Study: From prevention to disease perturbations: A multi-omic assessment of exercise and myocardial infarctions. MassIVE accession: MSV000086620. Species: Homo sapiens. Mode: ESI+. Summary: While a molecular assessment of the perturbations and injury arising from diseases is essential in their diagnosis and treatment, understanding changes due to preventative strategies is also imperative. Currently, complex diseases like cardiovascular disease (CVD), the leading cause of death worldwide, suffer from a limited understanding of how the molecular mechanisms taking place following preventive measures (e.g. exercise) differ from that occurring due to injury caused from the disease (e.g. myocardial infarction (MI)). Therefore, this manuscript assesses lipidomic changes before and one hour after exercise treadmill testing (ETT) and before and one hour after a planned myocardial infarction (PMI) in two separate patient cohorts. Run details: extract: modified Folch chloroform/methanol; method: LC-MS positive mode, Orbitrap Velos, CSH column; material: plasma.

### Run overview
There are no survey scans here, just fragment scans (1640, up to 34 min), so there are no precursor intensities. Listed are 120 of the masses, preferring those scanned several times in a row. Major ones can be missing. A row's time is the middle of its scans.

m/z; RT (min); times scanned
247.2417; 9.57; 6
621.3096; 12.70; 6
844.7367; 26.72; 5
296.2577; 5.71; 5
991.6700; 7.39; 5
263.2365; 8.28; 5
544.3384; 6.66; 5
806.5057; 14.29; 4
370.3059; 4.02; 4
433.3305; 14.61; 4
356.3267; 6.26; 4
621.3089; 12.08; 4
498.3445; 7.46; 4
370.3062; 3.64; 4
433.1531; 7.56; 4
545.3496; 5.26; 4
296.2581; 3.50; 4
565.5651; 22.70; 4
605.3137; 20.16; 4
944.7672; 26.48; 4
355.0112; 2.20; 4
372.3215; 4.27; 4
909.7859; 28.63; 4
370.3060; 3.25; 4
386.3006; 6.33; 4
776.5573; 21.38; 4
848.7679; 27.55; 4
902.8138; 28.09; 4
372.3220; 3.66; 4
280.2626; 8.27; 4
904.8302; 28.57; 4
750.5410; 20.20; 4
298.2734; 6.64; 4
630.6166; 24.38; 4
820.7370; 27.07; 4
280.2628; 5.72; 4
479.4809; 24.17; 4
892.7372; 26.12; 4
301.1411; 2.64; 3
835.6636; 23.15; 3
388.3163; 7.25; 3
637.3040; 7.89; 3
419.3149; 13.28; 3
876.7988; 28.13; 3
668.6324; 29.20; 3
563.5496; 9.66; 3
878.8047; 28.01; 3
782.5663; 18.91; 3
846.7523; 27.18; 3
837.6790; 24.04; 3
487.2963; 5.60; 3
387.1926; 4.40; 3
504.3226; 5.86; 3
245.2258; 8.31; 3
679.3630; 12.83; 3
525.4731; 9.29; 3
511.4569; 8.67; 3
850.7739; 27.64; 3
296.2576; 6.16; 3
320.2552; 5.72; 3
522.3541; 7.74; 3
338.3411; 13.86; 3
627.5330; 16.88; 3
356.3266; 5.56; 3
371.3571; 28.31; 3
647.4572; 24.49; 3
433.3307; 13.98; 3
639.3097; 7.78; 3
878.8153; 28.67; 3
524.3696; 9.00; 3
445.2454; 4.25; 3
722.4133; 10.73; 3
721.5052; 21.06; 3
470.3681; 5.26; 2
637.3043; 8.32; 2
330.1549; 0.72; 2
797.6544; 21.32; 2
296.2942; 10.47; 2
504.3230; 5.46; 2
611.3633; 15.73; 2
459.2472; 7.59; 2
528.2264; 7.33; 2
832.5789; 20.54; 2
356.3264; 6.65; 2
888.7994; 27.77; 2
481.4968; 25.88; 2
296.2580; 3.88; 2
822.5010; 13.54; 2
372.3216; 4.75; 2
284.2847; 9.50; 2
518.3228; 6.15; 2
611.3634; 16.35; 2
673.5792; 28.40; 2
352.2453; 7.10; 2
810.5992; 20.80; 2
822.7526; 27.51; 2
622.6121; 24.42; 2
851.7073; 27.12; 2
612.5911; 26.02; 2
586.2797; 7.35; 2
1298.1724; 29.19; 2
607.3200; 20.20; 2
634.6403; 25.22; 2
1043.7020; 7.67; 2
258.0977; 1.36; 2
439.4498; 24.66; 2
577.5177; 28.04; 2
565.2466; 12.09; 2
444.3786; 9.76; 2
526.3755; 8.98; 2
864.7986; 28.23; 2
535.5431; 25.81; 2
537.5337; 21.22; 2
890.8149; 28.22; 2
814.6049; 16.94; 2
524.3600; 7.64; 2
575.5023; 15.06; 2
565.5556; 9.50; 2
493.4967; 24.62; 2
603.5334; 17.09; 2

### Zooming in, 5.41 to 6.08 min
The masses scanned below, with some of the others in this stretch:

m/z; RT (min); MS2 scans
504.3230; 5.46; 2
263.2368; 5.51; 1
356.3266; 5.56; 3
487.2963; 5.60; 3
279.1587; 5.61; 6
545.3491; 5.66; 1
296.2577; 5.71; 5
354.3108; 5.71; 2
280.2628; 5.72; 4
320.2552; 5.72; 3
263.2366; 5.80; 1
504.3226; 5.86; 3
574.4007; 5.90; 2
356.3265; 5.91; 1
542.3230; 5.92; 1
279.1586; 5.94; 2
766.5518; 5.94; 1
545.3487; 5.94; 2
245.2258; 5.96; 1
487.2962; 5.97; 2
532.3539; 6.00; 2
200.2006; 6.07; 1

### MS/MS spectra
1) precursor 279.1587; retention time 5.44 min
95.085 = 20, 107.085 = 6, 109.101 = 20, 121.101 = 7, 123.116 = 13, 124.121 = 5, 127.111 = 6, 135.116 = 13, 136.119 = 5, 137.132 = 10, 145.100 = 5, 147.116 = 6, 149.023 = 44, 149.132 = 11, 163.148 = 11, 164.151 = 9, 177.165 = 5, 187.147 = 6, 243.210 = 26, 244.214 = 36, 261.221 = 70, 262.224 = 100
Likely formula C16H22O4 ([M+H]+, ion C16H23O4+).

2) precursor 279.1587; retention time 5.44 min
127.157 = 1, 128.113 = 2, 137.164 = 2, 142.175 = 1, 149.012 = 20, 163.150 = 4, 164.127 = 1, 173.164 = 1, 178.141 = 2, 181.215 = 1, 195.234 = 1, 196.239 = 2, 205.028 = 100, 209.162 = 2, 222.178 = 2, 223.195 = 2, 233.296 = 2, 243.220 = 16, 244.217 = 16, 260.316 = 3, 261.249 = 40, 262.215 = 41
Composition C16H23O4+; not identified further. A better scan would help confirm this. Much of the strong signal is not assigned to this ion.

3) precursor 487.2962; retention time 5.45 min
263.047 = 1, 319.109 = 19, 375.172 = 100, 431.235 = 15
Tentatively CC(C)(C)c1cc2c(c(C(C)(C)C)c1)OP(=O)(O)Oc1c(cc(C(C)(C)C)cc1C(C)(C)C)C2 (C29H43O4P, [M+H]+). Estimated probability 0.54. Class: Organic phosphoric acids and derivatives.
Candidates for C29H43O4P [M+H]+, with the chance of each:
- CC(C)(C)c1cc2c(c(C(C)(C)C)c1)OP(=O)(O)Oc1c(cc(C(C)(C)C)cc1C(C)(C)C)C2, p=0.54
- CC(C)(C)c1ccc2c(C(C)(C)C)c1Cc1c(C(C)(C)C)ccc(c1C(C)(C)C)OP(=O)(O)O2, p=0.04
- COP1(=O)Oc2c(cc(C(C)(C)C)cc2C(C)(C)C)-c2cc(C(C)(C)C)cc(C(C)(C)C)c2O1, p=0.04
- CC(C)(C)c1cc2c(c(C(C)(C)C)c1)Cc1c(cc(C(C)(C)C)cc1C(C)(C)C)OP(=O)(O)O2, p=0.04
- other, p=0.34
Peak assignments:
- 431.235: C25H36O4P+ (C4H8 lost)
- 375.172: C21H28O4P+ (C8H16 lost)
- 319.109: C17H20O4P+ (C12H24 lost)

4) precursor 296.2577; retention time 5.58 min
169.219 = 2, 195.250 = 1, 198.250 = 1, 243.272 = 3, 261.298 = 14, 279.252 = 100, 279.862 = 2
Composition C18H34NO2+; not identified further. A better scan would help confirm this. Much of the strong signal is not assigned to this ion.

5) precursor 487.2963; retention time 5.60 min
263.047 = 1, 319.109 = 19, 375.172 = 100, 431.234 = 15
Tentatively CC(C)(C)c1cc2c(c(C(C)(C)C)c1)OP(=O)(O)Oc1c(cc(C(C)(C)C)cc1C(C)(C)C)C2 (C29H43O4P, [M+H]+). Estimated probability 0.54.
Candidates for C29H43O4P [M+H]+, with the chance of each:
- CC(C)(C)c1cc2c(c(C(C)(C)C)c1)OP(=O)(O)Oc1c(cc(C(C)(C)C)cc1C(C)(C)C)C2, p=0.54
- CC(C)(C)c1ccc2c(C(C)(C)C)c1Cc1c(C(C)(C)C)ccc(c1C(C)(C)C)OP(=O)(O)O2, p=0.04
- COP1(=O)Oc2c(cc(C(C)(C)C)cc2C(C)(C)C)-c2cc(C(C)(C)C)cc(C(C)(C)C)c2O1, p=0.04
- CC(C)(C)c1cc2c(c(C(C)(C)C)c1)Cc1c(cc(C(C)(C)C)cc1C(C)(C)C)OP(=O)(O)O2, p=0.04
- other, p=0.34
Peak assignments:
- 431.234: C25H36O4P+ (C4H8 lost)
- 375.172: C21H28O4P+ (C8H16 lost)
- 319.109: C17H20O4P+ (C12H24 lost)

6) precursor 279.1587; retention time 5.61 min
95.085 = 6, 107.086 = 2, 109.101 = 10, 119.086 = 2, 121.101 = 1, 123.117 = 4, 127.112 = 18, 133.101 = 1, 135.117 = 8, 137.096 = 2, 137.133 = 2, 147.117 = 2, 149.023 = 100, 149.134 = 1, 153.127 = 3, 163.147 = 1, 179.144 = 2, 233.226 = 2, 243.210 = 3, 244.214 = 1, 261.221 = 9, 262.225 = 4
Likely formula C16H22O4 ([M+H]+, ion C16H23O4+). Estimated probability 0.94. Class: Benzene and substituted derivatives.
Peak assignments:
- 149.023: C8H5O3+ (C8H18O lost)
- 135.117: C10H15+ (C6H8O4 lost)
- 127.112: C8H15O+ (C8H8O3 lost)
- 123.117: C9H15+ (C7H8O4 lost)
- 109.101: C8H13+ (C8H10O4 lost)
- 95.085: C7H11+ (C9H12O4 lost)

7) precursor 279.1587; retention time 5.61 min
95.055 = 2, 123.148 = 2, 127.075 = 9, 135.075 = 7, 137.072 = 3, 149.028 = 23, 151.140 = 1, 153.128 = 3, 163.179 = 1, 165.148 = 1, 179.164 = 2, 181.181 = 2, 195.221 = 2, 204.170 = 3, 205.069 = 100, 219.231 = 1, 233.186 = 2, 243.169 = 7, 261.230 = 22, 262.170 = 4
Composition C16H23O4+; not identified further. A better scan would help confirm this. Much of the strong signal is not assigned to this ion.

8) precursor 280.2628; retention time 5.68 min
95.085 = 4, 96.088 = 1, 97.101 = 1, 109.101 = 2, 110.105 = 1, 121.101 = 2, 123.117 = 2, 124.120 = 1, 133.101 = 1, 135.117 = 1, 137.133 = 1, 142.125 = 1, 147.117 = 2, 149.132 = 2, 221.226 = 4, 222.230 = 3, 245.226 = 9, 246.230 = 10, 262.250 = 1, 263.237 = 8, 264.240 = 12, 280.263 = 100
Best ion formula, uncertain: C18H34NO+. Estimated probability 0.60.
Peak assignments:
- 280.263: precursor
- 263.237: C18H31O+ (NH3 lost)
- 245.226: C18H29+ (H2O + NH3 lost)
- 221.226: C16H29+ (C2H5NO lost)
- 149.132: C11H17+ (C7H17NO lost)
- 147.117: C11H15+
- 137.133: C10H17+ (C8H17NO lost)
- 135.117: C10H15+ (C8H19NO lost)
- 133.101: C10H13+
- 123.117: C9H15+ (C9H19NO lost)
- 121.101: C9H13+ (C9H21NO lost)
- 109.101: C8H13+ (C10H21NO lost)
- 97.101: C7H13+ (C11H21NO lost)
- 95.085: C7H11+ (C11H23NO lost)

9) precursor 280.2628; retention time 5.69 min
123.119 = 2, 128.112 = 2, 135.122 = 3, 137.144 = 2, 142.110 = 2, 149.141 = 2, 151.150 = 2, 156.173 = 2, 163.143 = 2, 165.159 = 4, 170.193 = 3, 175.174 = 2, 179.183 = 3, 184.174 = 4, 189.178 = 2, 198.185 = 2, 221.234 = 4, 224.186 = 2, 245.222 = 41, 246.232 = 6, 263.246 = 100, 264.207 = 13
Best ion formula, uncertain: C18H34NO+. Much of the strong signal is not assigned to this ion.

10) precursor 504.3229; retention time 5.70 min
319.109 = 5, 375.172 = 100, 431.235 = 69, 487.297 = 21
Best ion formula, uncertain: C29H47NO4P+. Estimated probability 0.59.
Candidates for C29H43O4P [M+NH4]+, with the chance of each:
- CC(C)(C)c1cc2c(c(C(C)(C)C)c1)OP(=O)(O)Oc1c(cc(C(C)(C)C)cc1C(C)(C)C)C2, p=0.47
- other, p=0.53
Peak assignments:
- 487.297: C29H44O4P+ (NH3 lost)
- 431.235: C25H36O4P+ (C4H11N lost)
- 375.172: C21H28O4P+ (C8H19N lost)
- 319.109: C17H20O4P+ (C12H27N lost)

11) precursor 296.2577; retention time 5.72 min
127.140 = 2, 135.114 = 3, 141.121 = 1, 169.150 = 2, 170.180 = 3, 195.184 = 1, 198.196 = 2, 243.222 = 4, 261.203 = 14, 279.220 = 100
Composition C18H34NO2+; not identified further.

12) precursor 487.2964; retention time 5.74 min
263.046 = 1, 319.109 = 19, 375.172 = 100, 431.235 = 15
Tentatively CC(C)(C)c1cc2c(c(C(C)(C)C)c1)OP(=O)(O)Oc1c(cc(C(C)(C)C)cc1C(C)(C)C)C2 (C29H43O4P, [M+H]+). Estimated probability 0.54.
Candidates for C29H43O4P [M+H]+, with the chance of each:
- CC(C)(C)c1cc2c(c(C(C)(C)C)c1)OP(=O)(O)Oc1c(cc(C(C)(C)C)cc1C(C)(C)C)C2, p=0.54
- CC(C)(C)c1ccc2c(C(C)(C)C)c1Cc1c(C(C)(C)C)ccc(c1C(C)(C)C)OP(=O)(O)O2, p=0.04
- COP1(=O)Oc2c(cc(C(C)(C)C)cc2C(C)(C)C)-c2cc(C(C)(C)C)cc(C(C)(C)C)c2O1, p=0.04
- CC(C)(C)c1cc2c(c(C(C)(C)C)c1)Cc1c(cc(C(C)(C)C)cc1C(C)(C)C)OP(=O)(O)O2, p=0.04
- other, p=0.34
Peak assignments:
- 431.235: C25H36O4P+ (C4H8 lost)
- 375.172: C21H28O4P+ (C8H16 lost)
- 319.109: C17H20O4P+ (C12H24 lost)

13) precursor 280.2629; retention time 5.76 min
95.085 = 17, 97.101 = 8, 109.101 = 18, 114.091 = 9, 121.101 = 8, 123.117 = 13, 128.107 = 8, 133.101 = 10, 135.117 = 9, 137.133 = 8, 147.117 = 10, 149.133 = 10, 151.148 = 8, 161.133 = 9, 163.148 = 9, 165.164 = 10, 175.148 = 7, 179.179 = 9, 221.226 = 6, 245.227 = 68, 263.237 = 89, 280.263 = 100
Tentatively the lipid FA 18:2 amide (C18H33NO, [M+H]+). Estimated probability 0.62.
Peak assignments:
- 280.263: precursor
- 263.237: C18H31O+ (NH3 lost)
- 245.227: C18H29+ (H2O + NH3 lost)
- 221.226: C16H29+ (C2H5NO lost)
- 179.179: C13H23+ (C5H11NO lost)
- 165.164: C12H21+ (C6H13NO lost)
- 163.148: C12H19+ (C6H15NO lost)
- 151.148: C11H19+ (C7H15NO lost)
- 149.133: C11H17+ (C7H17NO lost)
- 147.117: C11H15+
- 137.133: C10H17+ (C8H17NO lost)
- 135.117: C10H15+ (C8H19NO lost)
- 133.101: C10H13+
- 128.107: C7H14NO+ (C11H20 lost)
- 123.117: C9H15+ (C9H19NO lost)
- 121.101: C9H13+ (C9H21NO lost)
- 114.091: C6H12NO+ (C12H22 lost)
- 109.101: C8H13+ (C10H21NO lost)
- 97.101: C7H13+ (C11H21NO lost)
- 95.085: C7H11+ (C11H23NO lost)

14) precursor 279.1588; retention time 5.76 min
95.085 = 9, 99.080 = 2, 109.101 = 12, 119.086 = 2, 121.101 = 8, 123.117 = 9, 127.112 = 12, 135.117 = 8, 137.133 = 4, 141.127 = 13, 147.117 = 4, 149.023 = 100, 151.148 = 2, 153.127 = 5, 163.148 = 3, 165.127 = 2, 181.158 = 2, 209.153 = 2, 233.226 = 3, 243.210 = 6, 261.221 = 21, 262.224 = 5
Likely formula C16H22O4 ([M+H]+, ion C16H23O4+). A better scan would help confirm this. Estimated probability 0.91.
Candidates for C16H22O4 [M+H]+, with the chance of each:
- Dibutyl phthalate, CCCCOC(=O)c1ccccc1C(=O)OCCCC, p=0.16
- Diisobutyl phthalate, CC(C)COC(=O)c1ccccc1C(=O)OCC(C)C, p=0.05
- Octyl hydrogen phthalate, CCCCCCCCOC(=O)c1ccccc1C(=O)O, p=0.04
- other, p=0.75
Peak assignments:
- 153.127: C10H17O+ (C6H6O3 lost)
- 149.023: C8H5O3+ (C8H18O lost)
- 141.127: C9H17O+ (C7H6O3 lost)
- 137.133: C10H17+ (C6H6O4 lost)
- 135.117: C10H15+ (C6H8O4 lost)
- 127.112: C8H15O+ (C8H8O3 lost)
- 123.117: C9H15+ (C7H8O4 lost)
- 121.101: C9H13+ (C7H10O4 lost)
- 109.101: C8H13+ (C8H10O4 lost)
- 95.085: C7H11+ (C9H12O4 lost)

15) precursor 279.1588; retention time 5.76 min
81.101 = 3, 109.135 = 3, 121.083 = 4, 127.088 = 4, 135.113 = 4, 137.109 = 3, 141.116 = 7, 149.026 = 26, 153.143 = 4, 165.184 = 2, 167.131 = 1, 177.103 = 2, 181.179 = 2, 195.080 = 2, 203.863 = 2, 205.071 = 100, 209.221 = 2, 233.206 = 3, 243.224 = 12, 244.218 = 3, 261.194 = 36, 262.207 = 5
Composition C16H23O4+; not identified further. A better scan would help confirm this. Much of the strong signal is not assigned to this ion.

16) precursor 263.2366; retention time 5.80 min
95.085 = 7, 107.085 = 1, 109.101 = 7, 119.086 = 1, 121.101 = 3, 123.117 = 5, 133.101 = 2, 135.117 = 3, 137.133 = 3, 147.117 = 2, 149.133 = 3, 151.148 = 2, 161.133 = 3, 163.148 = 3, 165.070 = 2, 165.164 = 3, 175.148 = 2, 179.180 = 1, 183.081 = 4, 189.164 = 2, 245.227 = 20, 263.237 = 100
Comes out with scan 13, and together they fit one molecule, C18H33NO, as [M+H]+ there and [M+H-NH3]+ here. The ion is then C18H31O+.
Peak assignments:
- 263.237: precursor
- 245.227: C18H29+ (H2O lost)
- 189.164: C14H21+ (C4H10O lost)
- 179.180: C13H23+ (C5H8O lost)
- 175.148: C13H19+ (C5H12O lost)
- 165.164: C12H21+ (C6H10O lost)
- 163.148: C12H19+ (C6H12O lost)
- 161.133: C12H17+ (C6H14O lost)
- 151.148: C11H19+ (C7H12O lost)
- 149.133: C11H17+ (C7H14O lost)
- 147.117: C11H15+ (C7H16O lost)
- 137.133: C10H17+ (C8H14O lost)
- 135.117: C10H15+ (C8H16O lost)
- 133.101: C10H13+ (C8H18O lost)
- 123.117: C9H15+ (C9H16O lost)
- 121.101: C9H13+ (C9H18O lost)
- 119.086: C9H11+ (C9H20O lost)
- 109.101: C8H13+ (C10H18O lost)
- 107.085: C8H11+ (C10H20O lost)
- 95.085: C7H11+ (C11H20O lost)

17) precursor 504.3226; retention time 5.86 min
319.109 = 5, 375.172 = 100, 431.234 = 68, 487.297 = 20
Best ion formula, uncertain: C29H47NO4P+. Estimated probability 0.59.
Candidates for C29H43O4P [M+NH4]+, with the chance of each:
- CC(C)(C)c1cc2c(c(C(C)(C)C)c1)OP(=O)(O)Oc1c(cc(C(C)(C)C)cc1C(C)(C)C)C2, p=0.47
- other, p=0.53
Peak assignments:
- 487.297: C29H44O4P+ (NH3 lost)
- 431.234: C25H36O4P+ (C4H11N lost)
- 375.172: C21H28O4P+ (C8H19N lost)
- 319.109: C17H20O4P+ (C12H27N lost)

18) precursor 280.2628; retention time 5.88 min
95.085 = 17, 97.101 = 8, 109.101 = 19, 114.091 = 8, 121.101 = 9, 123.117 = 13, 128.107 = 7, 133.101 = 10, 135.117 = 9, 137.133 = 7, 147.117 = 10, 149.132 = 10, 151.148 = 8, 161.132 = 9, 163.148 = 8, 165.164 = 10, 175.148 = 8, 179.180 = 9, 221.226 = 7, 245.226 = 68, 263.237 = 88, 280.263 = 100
Composition C18H34NO+; not identified further. Estimated probability 1.00.
Peak assignments:
- 280.263: precursor
- 263.237: C18H31O+ (NH3 lost)
- 245.226: C18H29+ (H2O + NH3 lost)
- 221.226: C16H29+ (C2H5NO lost)
- 179.180: C13H23+ (C5H11NO lost)
- 165.164: C12H21+ (C6H13NO lost)
- 163.148: C12H19+ (C6H15NO lost)
- 151.148: C11H19+ (C7H15NO lost)
- 149.132: C11H17+ (C7H17NO lost)
- 147.117: C11H15+
- 137.133: C10H17+ (C8H17NO lost)
- 135.117: C10H15+ (C8H19NO lost)
- 133.101: C10H13+
- 128.107: C7H14NO+ (C11H20 lost)
- 123.117: C9H15+ (C9H19NO lost)
- 121.101: C9H13+ (C9H21NO lost)
- 114.091: C6H12NO+ (C12H22 lost)
- 109.101: C8H13+ (C10H21NO lost)
- 97.101: C7H13+ (C11H21NO lost)
- 95.085: C7H11+ (C11H23NO lost)

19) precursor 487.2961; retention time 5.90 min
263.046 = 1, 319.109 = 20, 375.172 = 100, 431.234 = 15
Tentatively CC(C)(C)c1cc2c(c(C(C)(C)C)c1)OP(=O)(O)Oc1c(cc(C(C)(C)C)cc1C(C)(C)C)C2 (C29H43O4P, [M+H]+). Estimated probability 0.54. Class: Organic phosphoric acids and derivatives.
Candidates for C29H43O4P [M+H]+, with the chance of each:
- CC(C)(C)c1cc2c(c(C(C)(C)C)c1)OP(=O)(O)Oc1c(cc(C(C)(C)C)cc1C(C)(C)C)C2, p=0.54
- CC(C)(C)c1ccc2c(C(C)(C)C)c1Cc1c(C(C)(C)C)ccc(c1C(C)(C)C)OP(=O)(O)O2, p=0.04
- COP1(=O)Oc2c(cc(C(C)(C)C)cc2C(C)(C)C)-c2cc(C(C)(C)C)cc(C(C)(C)C)c2O1, p=0.04
- CC(C)(C)c1cc2c(c(C(C)(C)C)c1)Cc1c(cc(C(C)(C)C)cc1C(C)(C)C)OP(=O)(O)O2, p=0.04
- other, p=0.34
Peak assignments:
- 431.234: C25H36O4P+ (C4H8 lost)
- 375.172: C21H28O4P+ (C8H16 lost)
- 319.109: C17H20O4P+ (C12H24 lost)

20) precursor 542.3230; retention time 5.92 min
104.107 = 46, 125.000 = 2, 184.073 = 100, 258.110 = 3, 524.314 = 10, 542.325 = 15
Level 3: LPC 20:5 | C28H48NO7P | [M+H]+. The chain is known only by its carbons and double bonds.
Peak assignments:
- 542.325: precursor
- 524.314: C28H47NO6P+ (H2O lost)
- 184.073: C5H15NO4P+
- 104.107: C5H14NO+

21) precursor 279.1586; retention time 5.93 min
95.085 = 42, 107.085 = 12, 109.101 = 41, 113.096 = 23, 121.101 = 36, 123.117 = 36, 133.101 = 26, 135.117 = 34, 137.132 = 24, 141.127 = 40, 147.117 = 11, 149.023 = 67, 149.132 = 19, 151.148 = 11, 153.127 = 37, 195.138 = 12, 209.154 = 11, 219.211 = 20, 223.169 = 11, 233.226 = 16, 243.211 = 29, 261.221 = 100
Likely formula C16H22O4 ([M+H]+, ion C16H23O4+). Estimated probability 1.00.
Candidates for C16H22O4 [M+H]+, with the chance of each:
- Dibutyl phthalate, CCCCOC(=O)c1ccccc1C(=O)OCCCC, p=0.20
- Diisobutyl phthalate, CC(C)COC(=O)c1ccccc1C(=O)OCC(C)C, p=0.06
- MEHP, CCCCC(CC)COC(=O)c1ccccc1C(=O)O, p=0.04
- other, p=0.70
Peak assignments:
- 223.169: C14H23O2+ (C2O2 lost)
- 209.154: C13H21O2+ (C3H2O2 lost)
- 195.138: C12H19O2+ (C4H4O2 lost)
- 153.127: C10H17O+ (C6H6O3 lost)
- 151.148: C11H19+ (C5H4O4 lost)
- 149.132: C11H17+ (C5H6O4 lost)
- 149.023: C8H5O3+ (C8H18O lost)
- 147.117: C11H15+ (C5H8O4 lost)
- 141.127: C9H17O+ (C7H6O3 lost)
- 137.132: C10H17+ (C6H6O4 lost)
- 135.117: C10H15+ (C6H8O4 lost)
- 133.101: C10H13+ (C6H10O4 lost)
- 123.117: C9H15+ (C7H8O4 lost)
- 121.101: C9H13+ (C7H10O4 lost)
- 113.096: C7H13O+ (C9H10O3 lost)
- 109.101: C8H13+ (C8H10O4 lost)
- 107.085: C8H11+ (C8H12O4 lost)
- 95.085: C7H11+ (C9H12O4 lost)

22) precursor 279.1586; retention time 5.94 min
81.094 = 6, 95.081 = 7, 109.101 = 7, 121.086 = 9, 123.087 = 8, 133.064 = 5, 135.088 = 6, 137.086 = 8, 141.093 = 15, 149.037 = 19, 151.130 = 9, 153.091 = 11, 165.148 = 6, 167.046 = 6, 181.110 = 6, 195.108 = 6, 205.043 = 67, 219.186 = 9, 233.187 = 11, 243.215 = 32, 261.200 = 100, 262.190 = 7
Best ion formula, uncertain: C16H23O4+. Much of the strong signal is not assigned to this ion.

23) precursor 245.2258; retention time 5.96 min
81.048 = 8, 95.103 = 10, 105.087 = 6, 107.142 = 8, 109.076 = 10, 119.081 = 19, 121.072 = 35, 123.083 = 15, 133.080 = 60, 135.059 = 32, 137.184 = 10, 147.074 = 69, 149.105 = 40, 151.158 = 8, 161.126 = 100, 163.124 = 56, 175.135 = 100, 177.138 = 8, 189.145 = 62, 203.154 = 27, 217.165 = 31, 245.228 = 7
Best ion formula, uncertain: C18H29+. May be an in-source fragment. Much of the strong signal is not assigned to this ion.

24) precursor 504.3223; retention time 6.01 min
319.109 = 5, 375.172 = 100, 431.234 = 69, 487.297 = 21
Best ion formula, uncertain: C29H47NO4P+. Estimated probability 0.59.
Candidates for C29H43O4P [M+NH4]+, with the chance of each:
- CC(C)(C)c1cc2c(c(C(C)(C)C)c1)OP(=O)(O)Oc1c(cc(C(C)(C)C)cc1C(C)(C)C)C2, p=0.47
- other, p=0.53
Peak assignments:
- 487.297: C29H44O4P+ (NH3 lost)
- 431.234: C25H36O4P+ (C4H11N lost)
- 375.172: C21H28O4P+ (C8H19N lost)
- 319.109: C17H20O4P+ (C12H27N lost)

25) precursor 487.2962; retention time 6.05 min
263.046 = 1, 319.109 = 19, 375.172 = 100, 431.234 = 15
Tentatively CC(C)(C)c1cc2c(c(C(C)(C)C)c1)OP(=O)(O)Oc1c(cc(C(C)(C)C)cc1C(C)(C)C)C2 (C29H43O4P, [M+H]+). Estimated probability 0.54.
Candidates for C29H43O4P [M+H]+, with the chance of each:
- CC(C)(C)c1cc2c(c(C(C)(C)C)c1)OP(=O)(O)Oc1c(cc(C(C)(C)C)cc1C(C)(C)C)C2, p=0.54
- CC(C)(C)c1ccc2c(C(C)(C)C)c1Cc1c(C(C)(C)C)ccc(c1C(C)(C)C)OP(=O)(O)O2, p=0.04
- COP1(=O)Oc2c(cc(C(C)(C)C)cc2C(C)(C)C)-c2cc(C(C)(C)C)cc(C(C)(C)C)c2O1, p=0.04
- CC(C)(C)c1cc2c(c(C(C)(C)C)c1)Cc1c(cc(C(C)(C)C)cc1C(C)(C)C)OP(=O)(O)O2, p=0.04
- other, p=0.34
Peak assignments:
- 431.234: C25H36O4P+ (C4H8 lost)
- 375.172: C21H28O4P+ (C8H16 lost)
- 319.109: C17H20O4P+ (C12H24 lost)

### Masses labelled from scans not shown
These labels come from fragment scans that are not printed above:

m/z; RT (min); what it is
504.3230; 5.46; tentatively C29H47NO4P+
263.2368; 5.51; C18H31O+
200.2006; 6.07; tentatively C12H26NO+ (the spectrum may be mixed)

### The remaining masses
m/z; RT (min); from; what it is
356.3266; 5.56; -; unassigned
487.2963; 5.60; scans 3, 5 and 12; tentatively CC(C)(C)c1cc2c(c(C(C)(C)C)c1)OP(=O)(O)Oc1c(cc(C(C)(C)C)cc1C(C)(C)C)C2, C29H43O4P [M+H]+, usually a lab contaminant
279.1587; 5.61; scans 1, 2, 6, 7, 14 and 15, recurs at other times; probably C16H22O4 [M+H]+ (perhaps background, or a peak's tail)
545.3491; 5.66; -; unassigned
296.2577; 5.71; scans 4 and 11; probably C18H34NO2+ (the spectrum may be mixed)
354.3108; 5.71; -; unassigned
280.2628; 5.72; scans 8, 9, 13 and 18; tentatively FA 18:2 amide, C18H33NO [M+H]+
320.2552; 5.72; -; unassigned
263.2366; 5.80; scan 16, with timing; probably [M+H-NH3]+ of the molecule that gives 280.2628 (tentatively FA 18:2 amide)
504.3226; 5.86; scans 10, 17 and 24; tentatively C29H47NO4P+
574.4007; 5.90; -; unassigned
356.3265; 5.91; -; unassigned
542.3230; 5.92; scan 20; LPC 20:5, C28H48NO7P [M+H]+
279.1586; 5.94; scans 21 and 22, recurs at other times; probably C16H22O4 [M+H]+ (perhaps background, or a peak's tail)
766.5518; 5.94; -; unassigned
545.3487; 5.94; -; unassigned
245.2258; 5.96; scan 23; tentatively C18H29+ (the spectrum may be mixed)
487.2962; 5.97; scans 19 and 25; tentatively CC(C)(C)c1cc2c(c(C(C)(C)C)c1)OP(=O)(O)Oc1c(cc(C(C)(C)C)cc1C(C)(C)C)C2, C29H43O4P [M+H]+, usually a lab contaminant
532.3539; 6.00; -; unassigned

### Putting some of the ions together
- At 5.72 min, 2 masses probably come from one molecule, tentatively FA 18:2 amide (C18H33NO): 280.2628 [M+H]+ and 263.2366 [M+H-NH3]+.